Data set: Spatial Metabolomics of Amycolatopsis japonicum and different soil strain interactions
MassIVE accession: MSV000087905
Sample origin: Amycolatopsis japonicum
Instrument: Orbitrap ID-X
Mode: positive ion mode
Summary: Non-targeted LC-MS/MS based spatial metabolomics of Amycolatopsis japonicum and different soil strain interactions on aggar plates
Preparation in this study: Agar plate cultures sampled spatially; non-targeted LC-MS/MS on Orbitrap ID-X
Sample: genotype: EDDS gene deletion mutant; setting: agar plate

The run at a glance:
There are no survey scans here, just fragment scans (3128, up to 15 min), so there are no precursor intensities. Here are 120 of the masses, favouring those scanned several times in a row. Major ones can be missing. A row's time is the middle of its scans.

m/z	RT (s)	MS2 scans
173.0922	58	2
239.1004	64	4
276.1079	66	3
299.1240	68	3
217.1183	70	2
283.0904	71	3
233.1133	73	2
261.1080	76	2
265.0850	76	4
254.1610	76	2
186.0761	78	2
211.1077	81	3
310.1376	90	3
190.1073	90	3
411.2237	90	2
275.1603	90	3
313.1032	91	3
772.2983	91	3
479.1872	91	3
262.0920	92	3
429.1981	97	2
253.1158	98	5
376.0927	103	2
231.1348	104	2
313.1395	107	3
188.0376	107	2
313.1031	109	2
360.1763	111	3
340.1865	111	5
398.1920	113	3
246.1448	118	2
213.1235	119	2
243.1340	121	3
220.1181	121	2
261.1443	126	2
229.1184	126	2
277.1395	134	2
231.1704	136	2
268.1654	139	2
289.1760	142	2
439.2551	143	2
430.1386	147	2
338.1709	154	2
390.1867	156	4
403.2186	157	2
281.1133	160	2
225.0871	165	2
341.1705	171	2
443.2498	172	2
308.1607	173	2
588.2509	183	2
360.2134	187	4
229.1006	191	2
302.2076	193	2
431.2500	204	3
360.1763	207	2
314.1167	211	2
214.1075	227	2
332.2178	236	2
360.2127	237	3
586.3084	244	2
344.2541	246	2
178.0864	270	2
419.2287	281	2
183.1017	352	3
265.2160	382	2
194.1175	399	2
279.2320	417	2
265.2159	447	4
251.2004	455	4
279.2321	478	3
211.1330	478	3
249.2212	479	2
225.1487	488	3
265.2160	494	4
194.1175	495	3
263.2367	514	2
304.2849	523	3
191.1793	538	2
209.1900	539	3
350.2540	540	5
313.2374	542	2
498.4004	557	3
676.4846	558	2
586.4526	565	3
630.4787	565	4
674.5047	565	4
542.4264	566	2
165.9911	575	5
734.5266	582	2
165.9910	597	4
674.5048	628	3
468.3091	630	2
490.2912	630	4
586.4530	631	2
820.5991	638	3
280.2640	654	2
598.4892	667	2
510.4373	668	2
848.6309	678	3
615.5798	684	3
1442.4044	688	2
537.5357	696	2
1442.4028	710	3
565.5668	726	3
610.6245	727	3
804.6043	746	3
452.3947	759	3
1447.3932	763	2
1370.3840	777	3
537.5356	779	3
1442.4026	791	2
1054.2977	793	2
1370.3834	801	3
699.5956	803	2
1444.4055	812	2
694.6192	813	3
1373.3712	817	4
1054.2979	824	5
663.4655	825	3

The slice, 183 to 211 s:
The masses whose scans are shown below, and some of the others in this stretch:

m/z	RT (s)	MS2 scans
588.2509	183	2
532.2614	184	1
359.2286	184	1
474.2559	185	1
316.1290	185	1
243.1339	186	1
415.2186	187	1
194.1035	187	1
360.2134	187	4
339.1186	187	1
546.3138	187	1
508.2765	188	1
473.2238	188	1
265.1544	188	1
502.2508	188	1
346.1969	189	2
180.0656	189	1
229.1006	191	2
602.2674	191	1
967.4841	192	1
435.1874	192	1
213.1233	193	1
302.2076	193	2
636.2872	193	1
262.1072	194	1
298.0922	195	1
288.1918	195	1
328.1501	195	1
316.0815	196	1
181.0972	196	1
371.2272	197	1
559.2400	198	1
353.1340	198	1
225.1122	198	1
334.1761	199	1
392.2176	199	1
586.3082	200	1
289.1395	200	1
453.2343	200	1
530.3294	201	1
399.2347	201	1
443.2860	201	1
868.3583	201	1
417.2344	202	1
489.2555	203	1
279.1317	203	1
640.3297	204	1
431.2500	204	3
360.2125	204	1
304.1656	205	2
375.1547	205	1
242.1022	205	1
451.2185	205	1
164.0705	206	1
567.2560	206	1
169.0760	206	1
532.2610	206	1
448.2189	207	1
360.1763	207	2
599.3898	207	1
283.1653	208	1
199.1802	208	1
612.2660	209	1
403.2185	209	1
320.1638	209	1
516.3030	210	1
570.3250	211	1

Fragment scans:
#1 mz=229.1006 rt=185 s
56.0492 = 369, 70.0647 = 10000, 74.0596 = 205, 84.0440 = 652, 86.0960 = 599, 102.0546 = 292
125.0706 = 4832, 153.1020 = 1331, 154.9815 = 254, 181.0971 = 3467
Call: Ion formula C10H17N2O2S+; adduct and structure open. (p = 1.00).
Peaks: 70.0647 C4H8N+ | 84.0440 C4H6NO+ | 86.0960 C5H12N+ | 125.0706 C6H9N2O+ | 153.1020 C8H13N2O+ | 181.0971 C9H13N2O2+

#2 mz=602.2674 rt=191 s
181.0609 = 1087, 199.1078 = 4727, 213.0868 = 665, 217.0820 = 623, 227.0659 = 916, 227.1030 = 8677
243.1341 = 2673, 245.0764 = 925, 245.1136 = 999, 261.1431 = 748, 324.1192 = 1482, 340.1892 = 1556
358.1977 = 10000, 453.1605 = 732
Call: Likely formula C25H39N5O12 ([M+H]+, ion C25H40N5O12+). (p = 0.99).
Peaks: 181.0609 C8H9N2O3+ | 199.1078 C9H15N2O3+ | 213.0868 C9H13N2O4+ | 217.0820 C8H13N2O5+ | 227.0659 C9H11N2O5+ | 227.1030 C10H15N2O4+ | 243.1341 C11H19N2O4+ | 245.0764 C9H13N2O6+ | 245.1136 C10H17N2O5+ | 324.1192 C14H18N3O6+ | 340.1892 C21H26NO3+ | 358.1977 C16H28N3O6+ | 453.1605 C19H25N4O9+

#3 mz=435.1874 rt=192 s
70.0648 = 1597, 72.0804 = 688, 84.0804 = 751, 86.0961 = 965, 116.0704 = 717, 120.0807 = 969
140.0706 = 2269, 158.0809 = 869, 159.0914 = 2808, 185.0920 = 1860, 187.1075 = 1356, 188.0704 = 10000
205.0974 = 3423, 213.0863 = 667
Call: Likely formula C20H26N4O7 ([M+H]+, ion C20H27N4O7+). (p = 0.99).
Ranked candidates for C20H26N4O7 [M+H]+: CC(O)C(NC(=O)C(N)CCC(=O)O)C(=O)NC(Cc1c[nH]c2ccccc12)C(=O)O, p=0.45 | none of these, p=0.55
Peaks: 70.0648 C4H8N+ | 72.0804 C4H10N+ | 84.0804 C5H10N+ | 86.0961 C5H12N+ | 116.0704 C5H10NO2+ | 120.0807 C8H10N+ | 140.0706 C7H10NO2+ | 158.0809 C7H12NO3+ | 159.0914 C10H11N2+ | 185.0920 C8H13N2O3+ | 187.1075 C8H15N2O3+ | 188.0704 C11H10NO2+ | 205.0974 C11H13N2O2+ | 213.0863 C9H13N2O4+

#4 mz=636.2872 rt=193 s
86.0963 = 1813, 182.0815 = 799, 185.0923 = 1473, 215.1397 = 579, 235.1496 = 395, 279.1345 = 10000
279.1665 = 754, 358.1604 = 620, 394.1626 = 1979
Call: Likely formula C29H41N5O11 ([M+H]+, ion C29H42N5O11+). (p = 0.99).
Peaks: 86.0963 C5H12N+ | 182.0815 C9H12NO3+ | 185.0923 C8H13N2O3+ | 279.1345 C14H19N2O4+ | 279.1665 C10H23N4O5+ | 358.1604 C15H24N3O7+

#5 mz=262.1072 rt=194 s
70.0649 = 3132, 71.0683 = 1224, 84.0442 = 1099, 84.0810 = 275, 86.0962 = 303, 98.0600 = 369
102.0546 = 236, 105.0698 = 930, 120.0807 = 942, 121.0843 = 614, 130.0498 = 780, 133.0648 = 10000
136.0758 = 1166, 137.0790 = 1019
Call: Tentative composition C14H16NO4+. (p = 0.66).
Peaks: 70.0649 C4H8N+ | 84.0442 C4H6NO+ | 105.0698 C8H9+ | 120.0807 C8H10N+ | 130.0498 C5H8NO3+ | 133.0648 C9H9O+ | 136.0758 C8H10NO+

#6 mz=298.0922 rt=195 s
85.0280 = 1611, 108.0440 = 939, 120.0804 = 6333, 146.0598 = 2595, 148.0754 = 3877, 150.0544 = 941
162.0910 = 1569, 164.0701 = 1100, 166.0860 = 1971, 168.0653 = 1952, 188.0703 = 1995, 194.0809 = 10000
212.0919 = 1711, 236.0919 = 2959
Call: Likely formula C13H15NO7 ([M+H]+, ion C13H16NO7+). (p = 0.96). Likely class: Carboxylic acids and derivatives.
Peaks: 85.0280 C4H5O2+ | 108.0440 C6H6NO+ | 120.0804 C8H10N+ | 146.0598 C9H8NO+ | 148.0754 C9H10NO+ | 150.0544 C8H8NO2+ | 162.0910 C10H12NO+ | 164.0701 C9H10NO2+ | 166.0860 C9H12NO2+ | 168.0653 C8H10NO3+ | 188.0703 C11H10NO2+ | 194.0809 C10H12NO3+ | 212.0919 C10H14NO4+ | 236.0919 C12H14NO4+

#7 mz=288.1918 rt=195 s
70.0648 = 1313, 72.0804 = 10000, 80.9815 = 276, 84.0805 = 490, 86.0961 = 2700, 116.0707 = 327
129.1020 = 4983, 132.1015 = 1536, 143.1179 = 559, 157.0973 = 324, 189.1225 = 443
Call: Likely formula C13H25N3O4 ([M+H]+, ion C13H26N3O4+). (p = 0.98). Likely class: Polypeptides.
Ranked candidates for C13H25N3O4 [M+H]+: Val-Gly-Ile, CCC(C)C(NC(=O)CNC(=O)C(N)C(C)C)C(=O)O, p=0.36 | Val-Gly-Leu, CC(C)CC(NC(=O)CNC(=O)C(N)C(C)C)C(=O)O, p=0.09 | none of these, p=0.55
Peaks: 70.0648 C4H8N+ | 72.0804 C4H10N+ | 84.0805 C5H10N+ | 86.0961 C5H12N+ | 129.1020 C6H13N2O+ | 132.1015 C6H14NO2+ | 143.1179 C7H15N2O+ | 189.1225 C8H17N2O3+

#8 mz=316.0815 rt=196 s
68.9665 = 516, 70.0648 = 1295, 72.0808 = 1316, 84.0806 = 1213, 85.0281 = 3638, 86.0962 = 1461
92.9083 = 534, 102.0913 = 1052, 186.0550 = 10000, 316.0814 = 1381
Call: Best formula C16H13NO6 as [M+H]+; not identified further.
Peaks: 70.0648 C4H8N+ | 85.0281 C4H5O2+ | 186.0550 C11H8NO2+ | 316.0814 C16H14NO6+ (precursor)

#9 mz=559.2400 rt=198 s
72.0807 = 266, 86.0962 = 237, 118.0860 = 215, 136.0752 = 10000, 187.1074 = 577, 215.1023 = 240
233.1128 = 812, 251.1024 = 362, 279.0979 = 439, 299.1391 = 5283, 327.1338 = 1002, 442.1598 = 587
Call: Likely formula C27H34N4O9 ([M+H]+, ion C27H35N4O9+). (p = 0.78). Likely class: Polypeptides.
Ranked candidates for C27H34N4O9 [M+H]+: CC(C)C(NC(=O)C(CC(=O)O)NC(=O)C(Cc1ccc(O)cc1)NC(=O)C(N)Cc1ccc(O)cc1)C(=O)O (in silico), p=0.09 | CC(C)C(NC(=O)C(Cc1ccc(O)cc1)NC(=O)C(N)Cc1ccc(O)cc1)C(=O)NC(CC(=O)O)C(=O)O (in silico), p=0.07 | none of these, p=0.84
Peaks: 136.0752 C8H10NO+ | 187.1074 C8H15N2O3+ | 233.1128 C9H17N2O5+ | 279.0979 C13H15N2O5+ | 299.1391 C17H19N2O3+ | 327.1338 C18H19N2O4+ | 442.1598 C22H24N3O7+

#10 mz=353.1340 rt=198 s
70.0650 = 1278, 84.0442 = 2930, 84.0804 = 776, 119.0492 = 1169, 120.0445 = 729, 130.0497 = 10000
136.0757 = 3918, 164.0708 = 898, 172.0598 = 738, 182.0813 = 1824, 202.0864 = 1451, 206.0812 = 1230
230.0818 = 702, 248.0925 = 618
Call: Likely formula C16H20N2O7 ([M+H]+, ion C16H21N2O7+). (p = 0.96). Likely class: Carboxylic acids and derivatives.
Ranked candidates for C16H20N2O7 [M+H]+: CC(=O)NC(CCC(=O)NC(Cc1ccc(O)cc1)C(=O)O)C(=O)O (in silico), p=0.21 | none of these, p=0.79
Peaks: 70.0650 C4H8N+ | 84.0442 C4H6NO+ | 84.0804 C5H10N+ | 119.0492 C8H7O+ | 120.0445 C7H6NO+ | 130.0497 C5H8NO3+ | 136.0757 C8H10NO+ | 164.0708 C9H10NO2+ | 172.0598 C7H10NO4+ | 182.0813 C9H12NO3+ | 202.0864 C12H12NO2+ | 206.0812 C11H12NO3+

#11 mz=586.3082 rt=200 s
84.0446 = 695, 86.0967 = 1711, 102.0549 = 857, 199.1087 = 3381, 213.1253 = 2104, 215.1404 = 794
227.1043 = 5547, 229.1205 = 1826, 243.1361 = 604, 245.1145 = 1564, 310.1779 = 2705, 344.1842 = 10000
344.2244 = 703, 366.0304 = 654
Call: Tentative composition C26H44N5O10+. (p = 0.51).
Peaks: 84.0446 C4H6NO+ | 86.0967 C5H12N+ | 102.0549 C4H8NO2+ | 213.1253 C13H15N3+• | 227.1043 C13H13N3O+• | 229.1205 C13H15N3O+• | 245.1145 C13H15N3O2+• | 344.1842 C20H26NO4+

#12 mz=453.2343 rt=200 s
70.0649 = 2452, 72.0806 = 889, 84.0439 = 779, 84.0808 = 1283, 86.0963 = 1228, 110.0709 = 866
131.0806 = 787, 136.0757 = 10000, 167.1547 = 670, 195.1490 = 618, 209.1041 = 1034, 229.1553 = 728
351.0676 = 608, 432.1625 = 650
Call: Ranked ion formulas (unconfirmed): C21H33N4O7+ 0.19. By mass alone: 136.0757 C8H10NO+, 131.0806 C5H11N2O2+, 110.0709 C5H8N3+, 86.0963 C5H12N+, 84.0808 C5H10N+, 84.0439 C4H6NO+, 72.0806 C4H10N+, 70.0649 C4H8N+.

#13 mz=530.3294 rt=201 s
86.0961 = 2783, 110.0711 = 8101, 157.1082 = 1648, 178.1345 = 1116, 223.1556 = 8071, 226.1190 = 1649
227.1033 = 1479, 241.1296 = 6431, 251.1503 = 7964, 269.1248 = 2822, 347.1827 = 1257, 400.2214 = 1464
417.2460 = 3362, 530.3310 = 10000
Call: Likely formula C23H43N7O7 ([M+H]+, ion C23H44N7O7+). A better scan would help confirm this. (p = 0.91).
Peaks: 86.0961 C5H12N+ | 110.0711 C5H8N3+ | 157.1082 C6H13N4O+ | 223.1556 C11H19N4O+ | 226.1190 C10H16N3O3+ | 227.1033 C11H11N6+ | 241.1296 C10H17N4O3+ | 251.1503 C12H19N4O2+ | 269.1248 C11H17N4O4+ | 417.2460 C17H33N6O6+ | 530.3310 C23H44N7O7+ (precursor)

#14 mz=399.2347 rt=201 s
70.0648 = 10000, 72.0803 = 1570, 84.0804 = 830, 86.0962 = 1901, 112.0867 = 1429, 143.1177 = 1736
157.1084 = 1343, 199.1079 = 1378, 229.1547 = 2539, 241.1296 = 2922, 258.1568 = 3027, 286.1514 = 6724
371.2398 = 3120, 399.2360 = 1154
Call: Tentative composition C17H31N6O5+. (p = 0.54).
Peaks: 70.0648 C4H8N+ | 72.0803 C4H10N+ | 84.0804 C5H10N+ | 86.0962 C5H12N+ | 112.0867 C5H10N3+ | 143.1177 C7H15N2O+ | 157.1084 C6H13N4O+ | 199.1079 C9H15N2O3+ | 229.1547 C11H21N2O3+ | 241.1296 C10H17N4O3+ | 286.1514 C11H20N5O4+ | 371.2398 C16H31N6O4+ | 399.2360 C17H31N6O5+ (precursor)

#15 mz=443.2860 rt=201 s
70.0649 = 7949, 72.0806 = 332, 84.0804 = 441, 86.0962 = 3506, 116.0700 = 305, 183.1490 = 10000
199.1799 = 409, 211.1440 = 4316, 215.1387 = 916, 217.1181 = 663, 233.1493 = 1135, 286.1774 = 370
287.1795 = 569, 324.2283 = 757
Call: Likely formula C21H38N4O6 ([M+H]+, ion C21H39N4O6+). (p = 0.97).
Ranked candidates for C21H38N4O6 [M+H]+: CCC(C)C(N)C(=O)N1CCCC1C(=O)NC(C(=O)NC(C(=O)O)C(C)O)C(C)CC (in silico), p=0.06 | CCC(C)C(N)C(=O)N1CCCC1C(=O)NC(CC(C)C)C(=O)NC(C(=O)O)C(C)O (in silico), p=0.04 | none of these, p=0.90
Peaks: 70.0649 C4H8N+ | 84.0804 C5H10N+ | 86.0962 C5H12N+ | 183.1490 C10H19N2O+ | 199.1799 C11H23N2O+ | 211.1440 C11H19N2O2+ | 215.1387 C10H19N2O3+ | 217.1181 C9H17N2O4+ | 233.1493 C10H21N2O4+ | 324.2283 C17H30N3O3+

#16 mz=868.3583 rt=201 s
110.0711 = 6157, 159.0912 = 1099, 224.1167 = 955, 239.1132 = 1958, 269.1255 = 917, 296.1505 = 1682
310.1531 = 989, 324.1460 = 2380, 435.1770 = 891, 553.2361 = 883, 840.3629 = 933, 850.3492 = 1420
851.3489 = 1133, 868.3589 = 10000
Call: Tentative composition C38H58N7O12S2+. Another ion of the same compound would help confirm this. (p = 0.62).
Peaks: 110.0711 C5H8N3+ | 159.0912 C10H11N2+ | 224.1167 C6H18N5O2S+ | 840.3629 C37H58N7O11S2+ | 850.3492 C38H56N7O11S2+ | 868.3589 C38H58N7O12S2+ (precursor)

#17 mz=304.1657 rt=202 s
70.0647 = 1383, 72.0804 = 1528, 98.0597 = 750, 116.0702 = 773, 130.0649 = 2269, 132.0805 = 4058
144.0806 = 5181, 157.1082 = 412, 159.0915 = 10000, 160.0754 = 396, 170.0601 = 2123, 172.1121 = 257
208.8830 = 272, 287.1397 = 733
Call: Likely tryptophylvaline, CC(C)C(NC(=O)C(N)Cc1c[nH]c2ccccc12)C(=O)O or a close isomer (C16H21N3O3, [M+H]+). (p = 0.74). Likely class: Carboxylic acids and derivatives.
Peaks: 70.0647 C4H8N+ | 72.0804 C4H10N+ | 98.0597 C5H8NO+ | 116.0702 C5H10NO2+ | 130.0649 C9H8N+ | 132.0805 C9H10N+ | 144.0806 C10H10N+ | 159.0915 C10H11N2+ | 170.0601 C11H8NO+ | 287.1397 C16H19N2O3+

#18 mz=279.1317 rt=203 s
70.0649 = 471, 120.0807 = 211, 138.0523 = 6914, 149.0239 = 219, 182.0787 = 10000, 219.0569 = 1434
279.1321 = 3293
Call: Likely formula C12H20N2O4 ([M+Na]+, ion C12H20N2NaO4+). (p = 0.99). Likely class: Carboxylic acids and derivatives.
Ranked candidates for C12H20N2O4 [M+Na]+: CC(=O)NC(C(=O)N1CCCC1C(=O)O)C(C)C, p=0.26 | none of these, p=0.74
Peaks: 70.0649 C4H8N+ | 138.0523 C5H9NNaO2+ | 182.0787 C7H13NNaO3+ | 279.1321 C12H20N2NaO4+ (precursor)

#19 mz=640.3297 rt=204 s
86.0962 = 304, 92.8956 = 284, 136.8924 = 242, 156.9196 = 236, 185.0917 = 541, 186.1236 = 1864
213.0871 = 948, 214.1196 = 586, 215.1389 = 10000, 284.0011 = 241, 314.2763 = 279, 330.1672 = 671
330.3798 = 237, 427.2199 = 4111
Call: Likely formula C28H45N7O10 ([M+H]+, ion C28H46N7O10+). (p = 0.96). Likely class: Peptidomimetics.
Ranked candidates for C28H45N7O10 [M+H]+: CC(C)C(NC(=O)C1CCCN1C(=O)C(CC(=O)O)NC(=O)C1CCCN1C(=O)C(NC(=O)C(N)CC(N)=O)C(C)C)C(=O)O (in silico), p=0.14 | none of these, p=0.86
Peaks: 185.0917 C8H13N2O3+ | 186.1236 C8H16N3O2+ | 215.1389 C10H19N2O3+ | 330.1672 C15H20N7O2+

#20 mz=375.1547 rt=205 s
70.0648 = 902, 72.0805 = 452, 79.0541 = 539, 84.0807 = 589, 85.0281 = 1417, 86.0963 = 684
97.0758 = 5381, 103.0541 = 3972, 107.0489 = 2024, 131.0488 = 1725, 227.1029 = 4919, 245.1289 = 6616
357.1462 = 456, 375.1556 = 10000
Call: Ranked ion formulas (unconfirmed): C19H23N2O6+ 0.89. The first would be C19H22N2O6 as [M+H]+. Under C19H23N2O6+: assigned product ions: 245.1289 C14H17N2O2+, 227.1029 C10H15N2O4+, 131.0488 C9H7O+, 107.0489 C7H7O+, 103.0541 C8H7+, 97.0758 C5H9N2+, 86.0963 C5H12N+, 85.0281 C4H5O2+, 84.0807 C5H10N+, 79.0541 C6H7+, 72.0805 C4H10N+, 70.0648 C4H8N+.

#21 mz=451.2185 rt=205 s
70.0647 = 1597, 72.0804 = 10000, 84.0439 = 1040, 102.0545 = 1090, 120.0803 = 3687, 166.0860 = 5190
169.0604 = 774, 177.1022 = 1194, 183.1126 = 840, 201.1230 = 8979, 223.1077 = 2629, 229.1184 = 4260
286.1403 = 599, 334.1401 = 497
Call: Likely formula C21H30N4O7 ([M+H]+, ion C21H31N4O7+). (p = 0.94). Likely class: Polypeptides.
Ranked candidates for C21H30N4O7 [M+H]+: CCC(C)C(NC(=O)C(N)CC(=O)O)C(=O)NCC(=O)NC(Cc1ccccc1)C(=O)O (in silico), p=0.16 | none of these, p=0.84
Peaks: 70.0647 C4H8N+ | 72.0804 C4H10N+ | 84.0439 C4H6NO+ | 102.0545 C4H8NO2+ | 120.0803 C8H10N+ | 166.0860 C9H12NO2+ | 169.0604 C7H9N2O3+ | 177.1022 C10H13N2O+ | 183.1126 C9H15N2O2+ | 201.1230 C9H17N2O3+ | 223.1077 C11H15N2O3+ | 229.1184 C10H17N2O4+ | 334.1401 C16H20N3O5+

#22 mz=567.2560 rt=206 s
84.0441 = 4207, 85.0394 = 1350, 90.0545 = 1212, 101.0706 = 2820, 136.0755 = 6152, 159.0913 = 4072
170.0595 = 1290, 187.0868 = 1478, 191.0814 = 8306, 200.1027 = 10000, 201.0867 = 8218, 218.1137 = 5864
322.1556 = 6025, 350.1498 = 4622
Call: Likely formula C28H34N6O7 ([M+H]+, ion C28H35N6O7+). (p = 1.00).
Ranked candidates for C28H34N6O7 [M+H]+: CC(NC(=O)C(CCC(N)=O)NC(=O)C(Cc1c[nH]c2ccccc12)NC(=O)C(N)Cc1ccc(O)cc1)C(=O)O (in silico), p=0.13 | CC(NC(=O)C(CCC(N)=O)NC(=O)C(Cc1ccc(O)cc1)NC(=O)C(N)Cc1c[nH]c2ccccc12)C(=O)O (in silico), p=0.03 | none of these, p=0.84
Peaks: 84.0441 C4H6NO+ | 85.0394 C3H5N2O+ | 90.0545 C3H8NO2+ | 101.0706 C4H9N2O+ | 136.0755 C8H10NO+ | 159.0913 C10H11N2+ | 170.0595 C11H8NO+ | 187.0868 C11H11N2O+ | 191.0814 C10H11N2O2+ | 200.1027 C8H14N3O3+ | 201.0867 C8H13N2O4+ | 218.1137 C8H16N3O4+ | 350.1498 C20H20N3O3+

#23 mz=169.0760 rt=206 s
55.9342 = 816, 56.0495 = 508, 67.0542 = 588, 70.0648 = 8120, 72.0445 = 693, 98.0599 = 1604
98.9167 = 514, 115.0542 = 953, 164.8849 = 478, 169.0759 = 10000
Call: Ion formula C11H9N2+; adduct and structure open.

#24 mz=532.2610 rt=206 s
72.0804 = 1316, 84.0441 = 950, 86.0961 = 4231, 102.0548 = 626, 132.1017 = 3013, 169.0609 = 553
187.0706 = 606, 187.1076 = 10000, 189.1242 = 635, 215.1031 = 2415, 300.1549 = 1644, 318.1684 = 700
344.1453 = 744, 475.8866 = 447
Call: Tentative composition C22H38N5O10+. (p = 0.66).
Ranked candidates for C22H37N5O10 [M+H]+: CC(C)CC(NC(=O)C(CCC(=O)O)NC(=O)CNC(=O)C(NC(=O)C(N)CC(=O)O)C(C)C)C(=O)O (in silico), p=0.09 | CCC(C)C(NC(=O)C(CCC(=O)O)NC(=O)CN)C(=O)NC(CC(=O)O)C(=O)NC(C(=O)O)C(C)C, p=0.08 | none of these, p=0.83
Peaks: 72.0804 C4H10N+ | 84.0441 C4H6NO+ | 86.0961 C5H12N+ | 102.0548 C4H8NO2+ | 132.1017 C6H14NO2+ | 169.0609 C7H9N2O3+ | 187.0706 C7H11N2O4+ | 187.1076 C8H15N2O3+ | 215.1031 C9H15N2O4+ | 300.1549 C13H22N3O5+ | 344.1453 C14H22N3O7+

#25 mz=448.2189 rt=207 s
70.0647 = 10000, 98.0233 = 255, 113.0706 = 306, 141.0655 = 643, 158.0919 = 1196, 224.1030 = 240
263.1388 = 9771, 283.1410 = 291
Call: Likely formula C21H29N5O6 ([M+H]+, ion C21H30N5O6+). (p = 0.96). Likely class: Polypeptides.
Ranked candidates for C21H29N5O6 [M+H]+: CC(NC(=O)C(N)CC(N)=O)C(=O)N1CCCC1C(=O)NC(Cc1ccccc1)C(=O)O (in silico), p=0.13 | NCC(=O)NC(CCC(N)=O)C(=O)N1CCCC1C(=O)NC(Cc1ccccc1)C(=O)O, p=0.10 | none of these, p=0.77
Peaks: 70.0647 C4H8N+ | 141.0655 C6H9N2O2+ | 158.0919 C6H12N3O2+ | 263.1388 C14H19N2O3+

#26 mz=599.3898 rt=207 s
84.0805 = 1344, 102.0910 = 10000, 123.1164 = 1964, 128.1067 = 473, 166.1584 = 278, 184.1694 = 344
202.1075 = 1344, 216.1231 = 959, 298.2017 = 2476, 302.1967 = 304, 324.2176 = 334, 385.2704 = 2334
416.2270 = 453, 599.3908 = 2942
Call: Ranked ion formulas (unconfirmed): C31H55N2O9+ 0.53. Under C31H55N2O9+: peaks explained: 416.2270 C20H34NO8+, 385.2704 C20H37N2O5+, 298.2017 C16H28NO4+, 216.1231 C10H18NO4+, 202.1075 C9H16NO4+, 128.1067 C7H14NO+, 123.1164 C9H15+, 102.0910 C5H12NO+, 84.0805 C5H10N+.

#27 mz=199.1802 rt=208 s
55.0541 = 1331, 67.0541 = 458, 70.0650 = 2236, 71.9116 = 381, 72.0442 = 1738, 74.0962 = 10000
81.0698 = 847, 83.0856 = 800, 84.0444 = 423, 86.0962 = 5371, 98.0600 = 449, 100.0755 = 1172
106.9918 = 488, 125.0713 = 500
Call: Likely formula C11H22N2O ([M+H]+, ion C11H23N2O+). (p = 0.87). Likely class: Organic carbonic acids and derivatives.
Ranked candidates for C11H22N2O [M+H]+: 3-cyclohexyl-1,1-diethylurea, CCN(CC)C(=O)NC1CCCCC1, p=0.20 | none of these, p=0.80
Peaks: 55.0541 C4H7+ | 67.0541 C5H7+ | 70.0650 C4H8N+ | 72.0442 C3H6NO+ | 74.0962 C4H12N+ | 81.0698 C6H9+ | 83.0856 C6H11+ | 84.0444 C4H6NO+ | 86.0962 C5H12N+ | 98.0600 C5H8NO+ | 100.0755 C5H10NO+

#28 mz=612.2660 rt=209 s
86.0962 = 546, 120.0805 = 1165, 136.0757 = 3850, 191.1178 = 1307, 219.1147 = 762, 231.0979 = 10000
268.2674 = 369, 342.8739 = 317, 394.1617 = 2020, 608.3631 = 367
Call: Likely formula C30H37N5O9 ([M+H]+, ion C30H38N5O9+). (p = 0.99).
Ranked candidates for C30H37N5O9 [M+H]+: CC(N)C(=O)NC(Cc1ccccc1)C(=O)NC(Cc1ccc(O)cc1)C(=O)N1CCCC1C(=O)NC(CC(=O)O)C(=O)O (in silico), p=0.11 | CC(NC(=O)C(N)Cc1ccccc1)C(=O)NC(Cc1ccc(O)cc1)C(=O)N1CCCC1C(=O)NC(CC(=O)O)C(=O)O (in silico), p=0.03 | none of these, p=0.86
Peaks: 86.0962 C5H12N+ | 120.0805 C8H10N+ | 136.0757 C8H10NO+ | 191.1178 C11H15N2O+ | 231.0979 C9H15N2O5+

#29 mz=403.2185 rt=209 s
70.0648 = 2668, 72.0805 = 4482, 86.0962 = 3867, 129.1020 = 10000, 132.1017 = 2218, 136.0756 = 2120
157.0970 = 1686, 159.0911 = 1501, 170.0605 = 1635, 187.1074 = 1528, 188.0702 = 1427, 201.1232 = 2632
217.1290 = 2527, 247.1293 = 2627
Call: Likely formula C17H30N4O7 ([M+H]+, ion C17H31N4O7+). (p = 0.93).
Peaks: 70.0648 C4H8N+ | 72.0805 C4H10N+ | 86.0962 C5H12N+ | 129.1020 C6H13N2O+ | 132.1017 C6H14NO2+ | 136.0756 C8H10NO+ | 157.0970 C7H13N2O2+ | 159.0911 C10H11N2+ | 170.0605 C11H8NO+ | 187.1074 C8H15N2O3+ | 188.0702 C11H10NO2+ | 201.1232 C9H17N2O3+ | 217.1290 C8H17N4O3+ | 247.1293 C10H19N2O5+

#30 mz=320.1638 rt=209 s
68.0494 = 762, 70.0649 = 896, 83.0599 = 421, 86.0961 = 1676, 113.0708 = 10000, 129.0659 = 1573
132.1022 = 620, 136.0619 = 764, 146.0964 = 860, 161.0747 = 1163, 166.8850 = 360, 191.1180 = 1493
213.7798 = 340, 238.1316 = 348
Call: Likely formula C13H25N3O4S ([M+H]+, ion C13H26N3O4S+). (p = 0.98). Likely class: Carboxylic acids and derivatives.
Peaks: 68.0494 C4H6N+ | 70.0649 C4H8N+ | 83.0599 C4H7N2+ | 86.0961 C5H12N+ | 113.0708 C5H9N2O+ | 129.0659 C5H9N2O2+ | 132.1022 C6H14NO2+ | 146.0964 C10H12N+ | 161.0747 C6H13N2OS+ | 191.1180 C11H15N2O+

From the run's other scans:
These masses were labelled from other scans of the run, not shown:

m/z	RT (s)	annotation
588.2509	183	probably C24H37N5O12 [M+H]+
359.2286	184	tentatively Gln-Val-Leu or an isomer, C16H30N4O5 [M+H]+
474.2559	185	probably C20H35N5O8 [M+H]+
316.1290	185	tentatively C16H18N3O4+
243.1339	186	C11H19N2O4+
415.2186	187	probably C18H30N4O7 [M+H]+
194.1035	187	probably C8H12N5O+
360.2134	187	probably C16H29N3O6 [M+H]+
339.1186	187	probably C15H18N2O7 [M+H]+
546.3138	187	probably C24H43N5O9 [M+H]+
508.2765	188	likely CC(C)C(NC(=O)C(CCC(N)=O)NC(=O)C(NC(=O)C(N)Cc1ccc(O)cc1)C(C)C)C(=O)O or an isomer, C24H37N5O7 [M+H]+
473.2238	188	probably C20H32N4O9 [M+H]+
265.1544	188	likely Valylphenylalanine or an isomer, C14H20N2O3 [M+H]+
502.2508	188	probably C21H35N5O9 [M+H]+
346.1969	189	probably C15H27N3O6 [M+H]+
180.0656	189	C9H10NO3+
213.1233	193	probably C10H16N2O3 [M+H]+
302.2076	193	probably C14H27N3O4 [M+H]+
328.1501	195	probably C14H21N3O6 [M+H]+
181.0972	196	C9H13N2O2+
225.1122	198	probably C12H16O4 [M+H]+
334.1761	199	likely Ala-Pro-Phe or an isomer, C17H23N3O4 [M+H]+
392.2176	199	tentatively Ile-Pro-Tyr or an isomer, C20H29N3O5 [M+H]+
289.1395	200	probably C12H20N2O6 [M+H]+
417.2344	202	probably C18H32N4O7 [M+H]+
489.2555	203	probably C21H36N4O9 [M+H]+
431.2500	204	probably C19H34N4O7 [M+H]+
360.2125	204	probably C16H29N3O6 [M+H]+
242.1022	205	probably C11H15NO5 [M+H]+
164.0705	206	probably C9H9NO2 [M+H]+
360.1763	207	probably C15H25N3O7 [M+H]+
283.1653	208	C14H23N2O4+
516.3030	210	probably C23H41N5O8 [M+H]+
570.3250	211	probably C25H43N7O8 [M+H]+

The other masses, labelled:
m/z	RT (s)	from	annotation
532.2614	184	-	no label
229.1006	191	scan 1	C10H17N2O2S+
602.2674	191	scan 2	probably C25H39N5O12 [M+H]+
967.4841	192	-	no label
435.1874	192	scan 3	probably C20H26N4O7 [M+H]+
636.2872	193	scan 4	probably C29H41N5O11 [M+H]+
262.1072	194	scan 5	tentatively C14H16NO4+
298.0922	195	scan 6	probably C13H15NO7 [M+H]+
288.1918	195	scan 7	probably C13H25N3O4 [M+H]+
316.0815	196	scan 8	probably C16H13NO6 [M+H]+
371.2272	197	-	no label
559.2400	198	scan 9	probably C27H34N4O9 [M+H]+
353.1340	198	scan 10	probably C16H20N2O7 [M+H]+
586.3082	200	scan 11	tentatively C26H44N5O10+
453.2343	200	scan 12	no label
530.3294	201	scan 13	probably C23H43N7O7 [M+H]+
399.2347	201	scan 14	tentatively C17H31N6O5+
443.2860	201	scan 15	probably C21H38N4O6 [M+H]+
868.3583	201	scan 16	tentatively C38H58N7O12S2+
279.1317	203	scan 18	probably C12H20N2O4 [M+Na]+
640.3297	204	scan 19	probably C28H45N7O10 [M+H]+
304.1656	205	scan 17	likely tryptophylvaline or an isomer, C16H21N3O3 [M+H]+
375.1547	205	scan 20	no label
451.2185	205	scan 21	probably C21H30N4O7 [M+H]+
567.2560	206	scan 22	probably C28H34N6O7 [M+H]+
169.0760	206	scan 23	probably C11H9N2+
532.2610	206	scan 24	tentatively C22H38N5O10+
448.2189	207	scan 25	probably C21H29N5O6 [M+H]+
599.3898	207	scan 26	no label
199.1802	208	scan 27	probably C11H22N2O [M+H]+
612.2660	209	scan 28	probably C30H37N5O9 [M+H]+
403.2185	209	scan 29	probably C17H30N4O7 [M+H]+
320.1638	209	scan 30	probably C13H25N3O4S [M+H]+